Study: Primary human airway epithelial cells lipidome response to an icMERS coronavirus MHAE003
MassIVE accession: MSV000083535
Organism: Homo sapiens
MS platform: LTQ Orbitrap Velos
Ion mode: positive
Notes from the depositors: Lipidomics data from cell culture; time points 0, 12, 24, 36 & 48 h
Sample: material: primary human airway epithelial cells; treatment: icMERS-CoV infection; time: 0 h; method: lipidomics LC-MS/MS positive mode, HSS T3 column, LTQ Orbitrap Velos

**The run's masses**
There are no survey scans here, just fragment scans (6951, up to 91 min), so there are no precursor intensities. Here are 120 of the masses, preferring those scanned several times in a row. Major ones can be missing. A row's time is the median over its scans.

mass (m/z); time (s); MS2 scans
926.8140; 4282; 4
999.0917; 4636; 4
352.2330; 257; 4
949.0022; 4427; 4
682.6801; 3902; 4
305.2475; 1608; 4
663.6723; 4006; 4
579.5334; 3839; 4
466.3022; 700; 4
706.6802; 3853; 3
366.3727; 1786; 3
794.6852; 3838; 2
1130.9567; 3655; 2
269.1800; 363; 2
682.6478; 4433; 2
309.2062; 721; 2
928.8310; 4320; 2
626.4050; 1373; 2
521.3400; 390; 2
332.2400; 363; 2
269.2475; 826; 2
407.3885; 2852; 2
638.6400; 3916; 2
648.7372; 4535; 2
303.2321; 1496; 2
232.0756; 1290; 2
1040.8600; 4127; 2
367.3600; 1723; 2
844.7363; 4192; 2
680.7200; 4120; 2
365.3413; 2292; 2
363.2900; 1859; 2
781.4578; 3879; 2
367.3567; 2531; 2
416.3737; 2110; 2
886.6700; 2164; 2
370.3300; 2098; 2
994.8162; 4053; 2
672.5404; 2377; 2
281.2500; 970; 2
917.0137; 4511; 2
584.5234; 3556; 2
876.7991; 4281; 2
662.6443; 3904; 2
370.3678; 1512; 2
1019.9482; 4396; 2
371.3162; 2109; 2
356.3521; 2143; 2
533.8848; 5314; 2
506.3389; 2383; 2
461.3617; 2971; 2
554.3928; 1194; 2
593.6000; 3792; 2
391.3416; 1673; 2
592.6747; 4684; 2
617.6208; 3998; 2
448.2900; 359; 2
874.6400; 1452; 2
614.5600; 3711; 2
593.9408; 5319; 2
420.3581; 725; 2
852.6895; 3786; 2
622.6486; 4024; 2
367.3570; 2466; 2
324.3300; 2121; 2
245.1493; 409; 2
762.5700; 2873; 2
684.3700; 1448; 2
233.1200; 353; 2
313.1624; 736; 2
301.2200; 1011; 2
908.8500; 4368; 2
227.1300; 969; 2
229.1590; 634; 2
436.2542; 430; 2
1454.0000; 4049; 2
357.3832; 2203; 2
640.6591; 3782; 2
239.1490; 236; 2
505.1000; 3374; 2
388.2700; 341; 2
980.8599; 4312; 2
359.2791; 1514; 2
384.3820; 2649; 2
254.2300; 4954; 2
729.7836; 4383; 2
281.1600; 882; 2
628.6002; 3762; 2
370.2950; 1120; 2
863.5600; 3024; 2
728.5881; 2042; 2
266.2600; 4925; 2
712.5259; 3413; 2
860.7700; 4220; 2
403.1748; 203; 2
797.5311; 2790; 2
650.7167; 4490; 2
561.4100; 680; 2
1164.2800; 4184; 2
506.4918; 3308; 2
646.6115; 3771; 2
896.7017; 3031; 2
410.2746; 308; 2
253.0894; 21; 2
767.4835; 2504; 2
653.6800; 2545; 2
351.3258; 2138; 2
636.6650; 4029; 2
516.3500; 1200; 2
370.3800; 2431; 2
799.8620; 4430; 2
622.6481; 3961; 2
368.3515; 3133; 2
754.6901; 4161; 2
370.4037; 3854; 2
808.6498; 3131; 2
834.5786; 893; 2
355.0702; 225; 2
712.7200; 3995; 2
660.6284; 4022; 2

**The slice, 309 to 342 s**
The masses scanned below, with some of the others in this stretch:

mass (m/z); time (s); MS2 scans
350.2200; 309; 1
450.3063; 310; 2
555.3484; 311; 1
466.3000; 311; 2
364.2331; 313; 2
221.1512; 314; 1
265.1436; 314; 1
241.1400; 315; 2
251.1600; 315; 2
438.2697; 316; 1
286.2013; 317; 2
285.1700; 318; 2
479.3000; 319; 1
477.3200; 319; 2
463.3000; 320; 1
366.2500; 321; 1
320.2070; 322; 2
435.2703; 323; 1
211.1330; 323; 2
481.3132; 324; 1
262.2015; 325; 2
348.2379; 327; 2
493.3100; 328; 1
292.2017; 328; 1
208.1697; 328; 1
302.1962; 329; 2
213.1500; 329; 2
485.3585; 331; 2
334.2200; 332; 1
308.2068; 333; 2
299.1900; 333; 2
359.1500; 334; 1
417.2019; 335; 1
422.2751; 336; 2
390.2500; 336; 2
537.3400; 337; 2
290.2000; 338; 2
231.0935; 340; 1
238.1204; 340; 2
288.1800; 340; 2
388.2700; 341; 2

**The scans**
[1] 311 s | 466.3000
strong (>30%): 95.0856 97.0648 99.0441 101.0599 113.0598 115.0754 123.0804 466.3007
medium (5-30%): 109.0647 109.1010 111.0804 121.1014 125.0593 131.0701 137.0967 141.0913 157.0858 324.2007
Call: Ion C22H44NO9+, likely [M+NH4]+ of C22H40O9; structure open.
Peak formulas, by exact mass: m/z 466.3007 C22H44NO9+ (precursor); m/z 324.2007 C14H30NO7+; m/z 157.0858 C8H13O3+; m/z 141.0913 C8H13O2+; m/z 137.0967 C9H13O+; m/z 131.0701 C6H11O3+; m/z 125.0593 C7H9O2+; m/z 123.0804 C8H11O+; m/z 121.1014 C9H13+; m/z 115.0754 C6H11O2+; m/z 113.0598 C6H9O2+; m/z 111.0804 C7H11O+; m/z 109.1010 C8H13+; m/z 109.0647 C7H9O+; m/z 101.0599 C5H9O2+; m/z 99.0441 C5H7O2+; m/z 97.0648 C6H9O+; m/z 95.0856 C7H11+

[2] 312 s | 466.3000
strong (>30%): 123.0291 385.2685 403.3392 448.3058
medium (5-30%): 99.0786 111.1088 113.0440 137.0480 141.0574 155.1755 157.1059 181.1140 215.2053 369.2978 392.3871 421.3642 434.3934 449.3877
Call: The ion is C22H44NO9+. This scan alone may not settle the call. Much of the strong signal is not assigned to this ion.

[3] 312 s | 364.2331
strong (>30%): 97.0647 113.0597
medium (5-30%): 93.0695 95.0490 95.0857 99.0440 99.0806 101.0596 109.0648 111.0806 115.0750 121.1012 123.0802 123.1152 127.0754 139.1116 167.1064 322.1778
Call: Ion C17H34NO7+, likely [M+NH4]+ of C17H30O7; structure open.
Peak formulas, by exact mass: m/z 167.1064 C10H15O2+; m/z 139.1116 C9H15O+; m/z 127.0754 C7H11O2+; m/z 123.0802 C8H11O+; m/z 121.1012 C9H13+; m/z 115.0750 C6H11O2+; m/z 113.0597 C6H9O2+; m/z 111.0806 C7H11O+; m/z 109.0648 C7H9O+; m/z 101.0596 C5H9O2+; m/z 99.0806 C6H11O+; m/z 99.0440 C5H7O2+; m/z 97.0647 C6H9O+; m/z 95.0857 C7H11+; m/z 95.0490 C6H7O+; m/z 93.0695 C7H9+

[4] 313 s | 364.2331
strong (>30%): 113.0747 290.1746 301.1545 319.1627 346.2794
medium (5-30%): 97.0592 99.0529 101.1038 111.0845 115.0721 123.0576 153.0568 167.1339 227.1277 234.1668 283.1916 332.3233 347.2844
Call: The ion is C17H34NO7+. This scan alone may not settle the call. Much of the strong signal is not assigned to this ion.

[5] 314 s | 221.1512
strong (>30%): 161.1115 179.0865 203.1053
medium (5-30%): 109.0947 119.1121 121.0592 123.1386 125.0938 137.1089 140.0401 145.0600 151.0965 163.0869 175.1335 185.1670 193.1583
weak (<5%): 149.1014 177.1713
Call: Ion formula probably C12H22NaO2+. This scan alone may not settle the call. Much of the strong signal is not assigned to this ion.

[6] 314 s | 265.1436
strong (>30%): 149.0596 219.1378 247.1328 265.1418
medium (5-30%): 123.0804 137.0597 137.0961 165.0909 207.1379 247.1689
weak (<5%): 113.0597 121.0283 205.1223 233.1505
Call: The ion is C15H21O4+.
Peak formulas, by exact mass: m/z 265.1418 C15H21O4+ (precursor); m/z 247.1328 C15H19O3+ (H2O lost); m/z 219.1378 C14H19O2+ (CH2O2 lost); m/z 207.1379 C13H19O2+ (C2H2O2 lost); m/z 205.1223 C13H17O2+ (C2H4O2 lost); m/z 165.0909 C10H13O2+; m/z 149.0596 C9H9O2+; m/z 137.0961 C9H13O+; m/z 137.0597 C8H9O2+; m/z 123.0804 C8H11O+; m/z 121.0283 C7H5O2+; m/z 113.0597 C6H9O2+

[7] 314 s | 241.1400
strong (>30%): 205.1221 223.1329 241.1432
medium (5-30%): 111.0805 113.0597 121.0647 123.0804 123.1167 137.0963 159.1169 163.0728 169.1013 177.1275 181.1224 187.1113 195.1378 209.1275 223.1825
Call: No confident match or formula.

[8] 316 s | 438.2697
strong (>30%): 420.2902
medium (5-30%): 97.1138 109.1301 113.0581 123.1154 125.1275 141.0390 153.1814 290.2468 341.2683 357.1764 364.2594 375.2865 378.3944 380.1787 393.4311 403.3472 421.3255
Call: Ion formula probably C20H40NO9+. This scan alone may not settle the call. Much of the strong signal is not assigned to this ion.

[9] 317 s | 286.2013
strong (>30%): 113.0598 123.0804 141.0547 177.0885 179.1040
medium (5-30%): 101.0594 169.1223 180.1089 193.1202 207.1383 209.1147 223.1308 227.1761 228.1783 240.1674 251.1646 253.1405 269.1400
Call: Ion formula probably C15H28NO4+.

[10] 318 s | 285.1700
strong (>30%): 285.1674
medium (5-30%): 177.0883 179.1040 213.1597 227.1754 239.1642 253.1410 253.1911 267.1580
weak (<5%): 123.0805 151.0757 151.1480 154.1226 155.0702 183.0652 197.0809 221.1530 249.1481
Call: Precursor loses 2 H2O to 249.1481, CH2O2 to 239.1642, CH2O2 + H2O to 221.1530. Low-mass fragments fit 151.1480 C11H19+.

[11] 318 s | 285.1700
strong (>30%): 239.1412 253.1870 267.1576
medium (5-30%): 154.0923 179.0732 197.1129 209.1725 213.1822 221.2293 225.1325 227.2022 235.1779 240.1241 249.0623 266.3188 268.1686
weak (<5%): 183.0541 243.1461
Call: [M+H]+ of C15H24O5; best candidate, uncertain: Dihydroartemisinin, CC1CCC2C(C)C(O)OC3OC4(C)CCC1C32OO4. Much of the strong signal is not assigned to this ion.

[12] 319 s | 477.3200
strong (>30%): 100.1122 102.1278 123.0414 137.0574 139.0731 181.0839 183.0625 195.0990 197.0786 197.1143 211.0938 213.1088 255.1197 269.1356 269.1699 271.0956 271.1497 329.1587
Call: Ion formula probably C28H45O6+. This scan alone may not settle the call. Much of the strong signal is not assigned to this ion.

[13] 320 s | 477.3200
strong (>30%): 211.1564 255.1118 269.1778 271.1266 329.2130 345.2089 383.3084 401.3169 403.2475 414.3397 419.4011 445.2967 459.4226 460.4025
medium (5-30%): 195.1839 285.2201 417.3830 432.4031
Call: Ion formula probably C28H45O6+. This scan alone may not settle the call. Much of the strong signal is not assigned to this ion.

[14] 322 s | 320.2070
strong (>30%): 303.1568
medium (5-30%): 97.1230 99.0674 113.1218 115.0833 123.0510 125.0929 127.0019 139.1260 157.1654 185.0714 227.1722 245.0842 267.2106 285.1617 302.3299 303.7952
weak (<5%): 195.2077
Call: The ion is C15H30NO6+. This scan alone may not settle the call. Much of the strong signal is not assigned to this ion.

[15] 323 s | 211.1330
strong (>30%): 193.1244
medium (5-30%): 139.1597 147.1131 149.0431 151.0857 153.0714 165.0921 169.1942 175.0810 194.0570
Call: The ion is C12H19O3+. This scan alone may not settle the call.

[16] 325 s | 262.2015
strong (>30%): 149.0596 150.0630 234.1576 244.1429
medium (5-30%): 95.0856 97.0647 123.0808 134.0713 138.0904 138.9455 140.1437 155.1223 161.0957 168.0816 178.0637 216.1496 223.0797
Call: Low-mass fragments fit 140.1437 C9H18N+.

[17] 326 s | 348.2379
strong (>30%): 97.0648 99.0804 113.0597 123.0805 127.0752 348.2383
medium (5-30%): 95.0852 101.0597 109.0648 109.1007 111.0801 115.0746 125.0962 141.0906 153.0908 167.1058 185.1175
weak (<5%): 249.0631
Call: Ion formula probably C17H34NO6+.
Peak formulas, by exact mass: m/z 348.2383 C17H34NO6+ (precursor); m/z 185.1175 C10H17O3+; m/z 167.1058 C10H15O2+; m/z 153.0908 C9H13O2+; m/z 141.0906 C8H13O2+; m/z 127.0752 C7H11O2+; m/z 125.0962 C8H13O+; m/z 123.0805 C8H11O+; m/z 115.0746 C6H11O2+; m/z 113.0597 C6H9O2+; m/z 111.0801 C7H11O+; m/z 109.1007 C8H13+; m/z 109.0648 C7H9O+; m/z 101.0597 C5H9O2+; m/z 99.0804 C6H11O+; m/z 97.0648 C6H9O+; m/z 95.0852 C7H11+

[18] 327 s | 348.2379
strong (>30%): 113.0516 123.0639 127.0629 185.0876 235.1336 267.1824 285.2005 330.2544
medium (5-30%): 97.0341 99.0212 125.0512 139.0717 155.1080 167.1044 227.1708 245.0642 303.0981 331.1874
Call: Ion formula probably C17H34NO6+. This scan alone may not settle the call. Much of the strong signal is not assigned to this ion.

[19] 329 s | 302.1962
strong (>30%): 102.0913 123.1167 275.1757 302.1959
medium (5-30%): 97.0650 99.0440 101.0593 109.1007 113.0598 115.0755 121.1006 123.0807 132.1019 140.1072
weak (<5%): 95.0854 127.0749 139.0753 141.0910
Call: Ion formula probably C15H28NO5+. This scan alone may not settle the call.
Peak formulas, by exact mass: m/z 302.1959 C15H28NO5+ (precursor); m/z 141.0910 C8H13O2+; m/z 140.1072 C8H14NO+; m/z 139.0753 C8H11O2+; m/z 132.1019 C6H14NO2+; m/z 127.0749 C7H11O2+; m/z 123.1167 C9H15+; m/z 123.0807 C8H11O+; m/z 121.1006 C9H13+; m/z 115.0755 C6H11O2+; m/z 113.0598 C6H9O2+; m/z 109.1007 C8H13+; m/z 102.0913 C5H12NO+; m/z 101.0593 C5H9O2+; m/z 99.0440 C5H7O2+; m/z 97.0650 C6H9O+; m/z 95.0854 C7H11+

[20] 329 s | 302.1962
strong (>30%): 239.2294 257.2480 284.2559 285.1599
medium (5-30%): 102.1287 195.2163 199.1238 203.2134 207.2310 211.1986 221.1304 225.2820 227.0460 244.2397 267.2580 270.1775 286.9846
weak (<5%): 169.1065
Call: Ion formula probably C15H28NO5+. This scan alone may not settle the call. Much of the strong signal is not assigned to this ion.

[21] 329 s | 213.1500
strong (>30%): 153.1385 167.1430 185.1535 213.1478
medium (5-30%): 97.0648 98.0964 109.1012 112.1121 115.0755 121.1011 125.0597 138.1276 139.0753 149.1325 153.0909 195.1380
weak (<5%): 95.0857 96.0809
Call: Ion C12H21O3+, likely [M+H]+ of C12H20O3; structure open.
Peak formulas, by exact mass: m/z 213.1478 C12H21O3+ (precursor); m/z 195.1380 C12H19O2+ (H2O lost); m/z 185.1535 C11H21O2+ (CO lost); m/z 167.1430 C11H19O+ (CH2O2 lost); m/z 153.0909 C9H13O2+ (C3H8O lost); m/z 149.1325 C11H17+ (CH2O2 + H2O lost); m/z 139.0753 C8H11O2+ (C4H10O lost); m/z 125.0597 C7H9O2+ (C5H12O lost); m/z 121.1011 C9H13+ (C3H8O3 lost); m/z 115.0755 C6H11O2+ (C6H10O lost); m/z 109.1012 C8H13+; m/z 97.0648 C6H9O+; m/z 95.0857 C7H11+

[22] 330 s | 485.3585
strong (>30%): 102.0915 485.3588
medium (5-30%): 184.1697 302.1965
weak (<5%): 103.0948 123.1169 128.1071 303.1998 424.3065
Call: Likely CC1(C)CC(OC(=O)CCC(=O)OC2CC(C)(C)N(CCO)C(C)(C)C2)CC(C)(C)N1CCO (C26H48N2O6, [M+H]+).
Candidates for C26H48N2O6 [M+H]+, with the chance of each: 0.71 CC1(C)CC(OC(=O)CCC(=O)OC2CC(C)(C)N(CCO)C(C)(C)C2)CC(C)(C)N1CCO; 0.04 CCON1C(C)(C)CC(OC(=O)CCC(=O)OC2CC(C)(C)N(OCC)C(C)(C)C2)CC1(C)C; 0.25 other
Peak formulas, by exact mass: m/z 485.3588 C26H49N2O6+ (precursor); m/z 424.3065 C24H42NO5+ (C2H7NO lost); m/z 302.1965 C15H28NO5+ from *OC(=O)CCC(=O)OC1CC(C)(C)N(CCO)C(C)(C)C1; m/z 184.1697 C11H22NO+ from *C1CC(C)(C)N(CCO)C(C)(C)C1; m/z 128.1071 C7H14NO+; m/z 123.1169 C9H15+; m/z 102.0915 C5H12NO+

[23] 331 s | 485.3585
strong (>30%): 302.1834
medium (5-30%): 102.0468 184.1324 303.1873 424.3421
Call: [M+H]+ of C26H48N2O6; best candidate, uncertain: CC1(C)CC(OC(=O)CCC(=O)OC2CC(C)(C)N(CCO)C(C)(C)C2)CC(C)(C)N1CCO. This scan alone may not settle the call.
Candidates for C26H48N2O6 [M+H]+, with the chance of each: 0.67 CC1(C)CC(OC(=O)CCC(=O)OC2CC(C)(C)N(CCO)C(C)(C)C2)CC(C)(C)N1CCO; 0.04 CCON1C(C)(C)CC(OC(=O)CCC(=O)OC2CC(C)(C)N(OCC)C(C)(C)C2)CC1(C)C; 0.29 other
Peak formulas, by exact mass: m/z 424.3421 C25H46NO4+ (CH3NO2 lost); m/z 184.1324 C10H18NO2+; m/z 102.0468 C8H6+•

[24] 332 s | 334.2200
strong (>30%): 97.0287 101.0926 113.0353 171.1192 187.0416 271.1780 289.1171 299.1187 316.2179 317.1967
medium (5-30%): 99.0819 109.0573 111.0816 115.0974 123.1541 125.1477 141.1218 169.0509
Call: Low-mass fragments fit 115.0974 C4H11N4+.

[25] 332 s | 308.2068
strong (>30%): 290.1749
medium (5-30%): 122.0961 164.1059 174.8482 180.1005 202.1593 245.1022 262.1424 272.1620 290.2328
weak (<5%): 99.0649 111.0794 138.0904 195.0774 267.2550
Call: No confident match or formula.

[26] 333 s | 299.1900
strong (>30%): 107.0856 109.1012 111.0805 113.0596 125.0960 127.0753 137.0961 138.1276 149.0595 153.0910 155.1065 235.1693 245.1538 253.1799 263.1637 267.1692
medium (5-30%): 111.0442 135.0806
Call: Low-mass fragments fit 138.1276 C9H16N+, 109.1012 C8H13+, 107.0856 C8H11+.

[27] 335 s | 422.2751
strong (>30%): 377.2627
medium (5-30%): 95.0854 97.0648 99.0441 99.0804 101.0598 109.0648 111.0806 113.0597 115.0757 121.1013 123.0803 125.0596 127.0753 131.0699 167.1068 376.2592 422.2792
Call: Low-mass fragments fit 121.1013 C9H13+, 115.0757 C6H11O2+, 95.0854 C7H11+.

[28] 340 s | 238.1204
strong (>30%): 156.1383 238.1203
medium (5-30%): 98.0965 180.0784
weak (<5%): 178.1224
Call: Low-mass fragments fit 98.0965 C6H12N+. Formula candidates: C9H21NO4P+ 0.14.

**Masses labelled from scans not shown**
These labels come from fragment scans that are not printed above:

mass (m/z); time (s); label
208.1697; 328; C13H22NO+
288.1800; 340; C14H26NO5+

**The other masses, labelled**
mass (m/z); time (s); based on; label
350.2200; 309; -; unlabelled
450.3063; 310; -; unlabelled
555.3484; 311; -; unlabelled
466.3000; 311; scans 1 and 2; probably C22H40O9 [M+NH4]+
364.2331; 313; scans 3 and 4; probably C17H30O7 [M+NH4]+
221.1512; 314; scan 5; tentatively C12H22NaO2+ (the spectrum may be mixed)
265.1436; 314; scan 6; C15H21O4+
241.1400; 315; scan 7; unlabelled
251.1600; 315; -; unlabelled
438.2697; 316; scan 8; tentatively C20H40NO9+ (the spectrum may be mixed)
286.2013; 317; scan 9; tentatively C15H28NO4+
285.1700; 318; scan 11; tentatively Dihydroartemisinin, C15H24O5 [M+H]+ (the spectrum may be mixed)
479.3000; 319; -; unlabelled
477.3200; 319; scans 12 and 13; tentatively C28H45O6+ (the spectrum may be mixed)
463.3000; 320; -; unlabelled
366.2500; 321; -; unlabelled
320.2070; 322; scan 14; probably C15H30NO6+ (the spectrum may be mixed)
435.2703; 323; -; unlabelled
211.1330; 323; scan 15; probably C12H19O3+
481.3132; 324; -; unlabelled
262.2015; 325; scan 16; unlabelled
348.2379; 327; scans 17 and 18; tentatively C17H34NO6+
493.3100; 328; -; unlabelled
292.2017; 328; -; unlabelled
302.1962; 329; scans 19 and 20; tentatively C15H28NO5+
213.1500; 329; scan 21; probably C12H20O3 [M+H]+
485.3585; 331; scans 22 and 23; likely CC1(C)CC(OC(=O)CCC(=O)OC2CC(C)(C)N(CCO)C(C)(C)C2)CC(C)(C)N1CCO, C26H48N2O6 [M+H]+, usually a lab contaminant
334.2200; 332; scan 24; unlabelled
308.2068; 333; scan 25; unlabelled
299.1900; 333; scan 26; unlabelled
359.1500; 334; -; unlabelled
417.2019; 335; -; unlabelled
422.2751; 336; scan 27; unlabelled
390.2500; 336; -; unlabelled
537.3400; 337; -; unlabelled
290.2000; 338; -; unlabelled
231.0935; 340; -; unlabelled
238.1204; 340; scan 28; unlabelled
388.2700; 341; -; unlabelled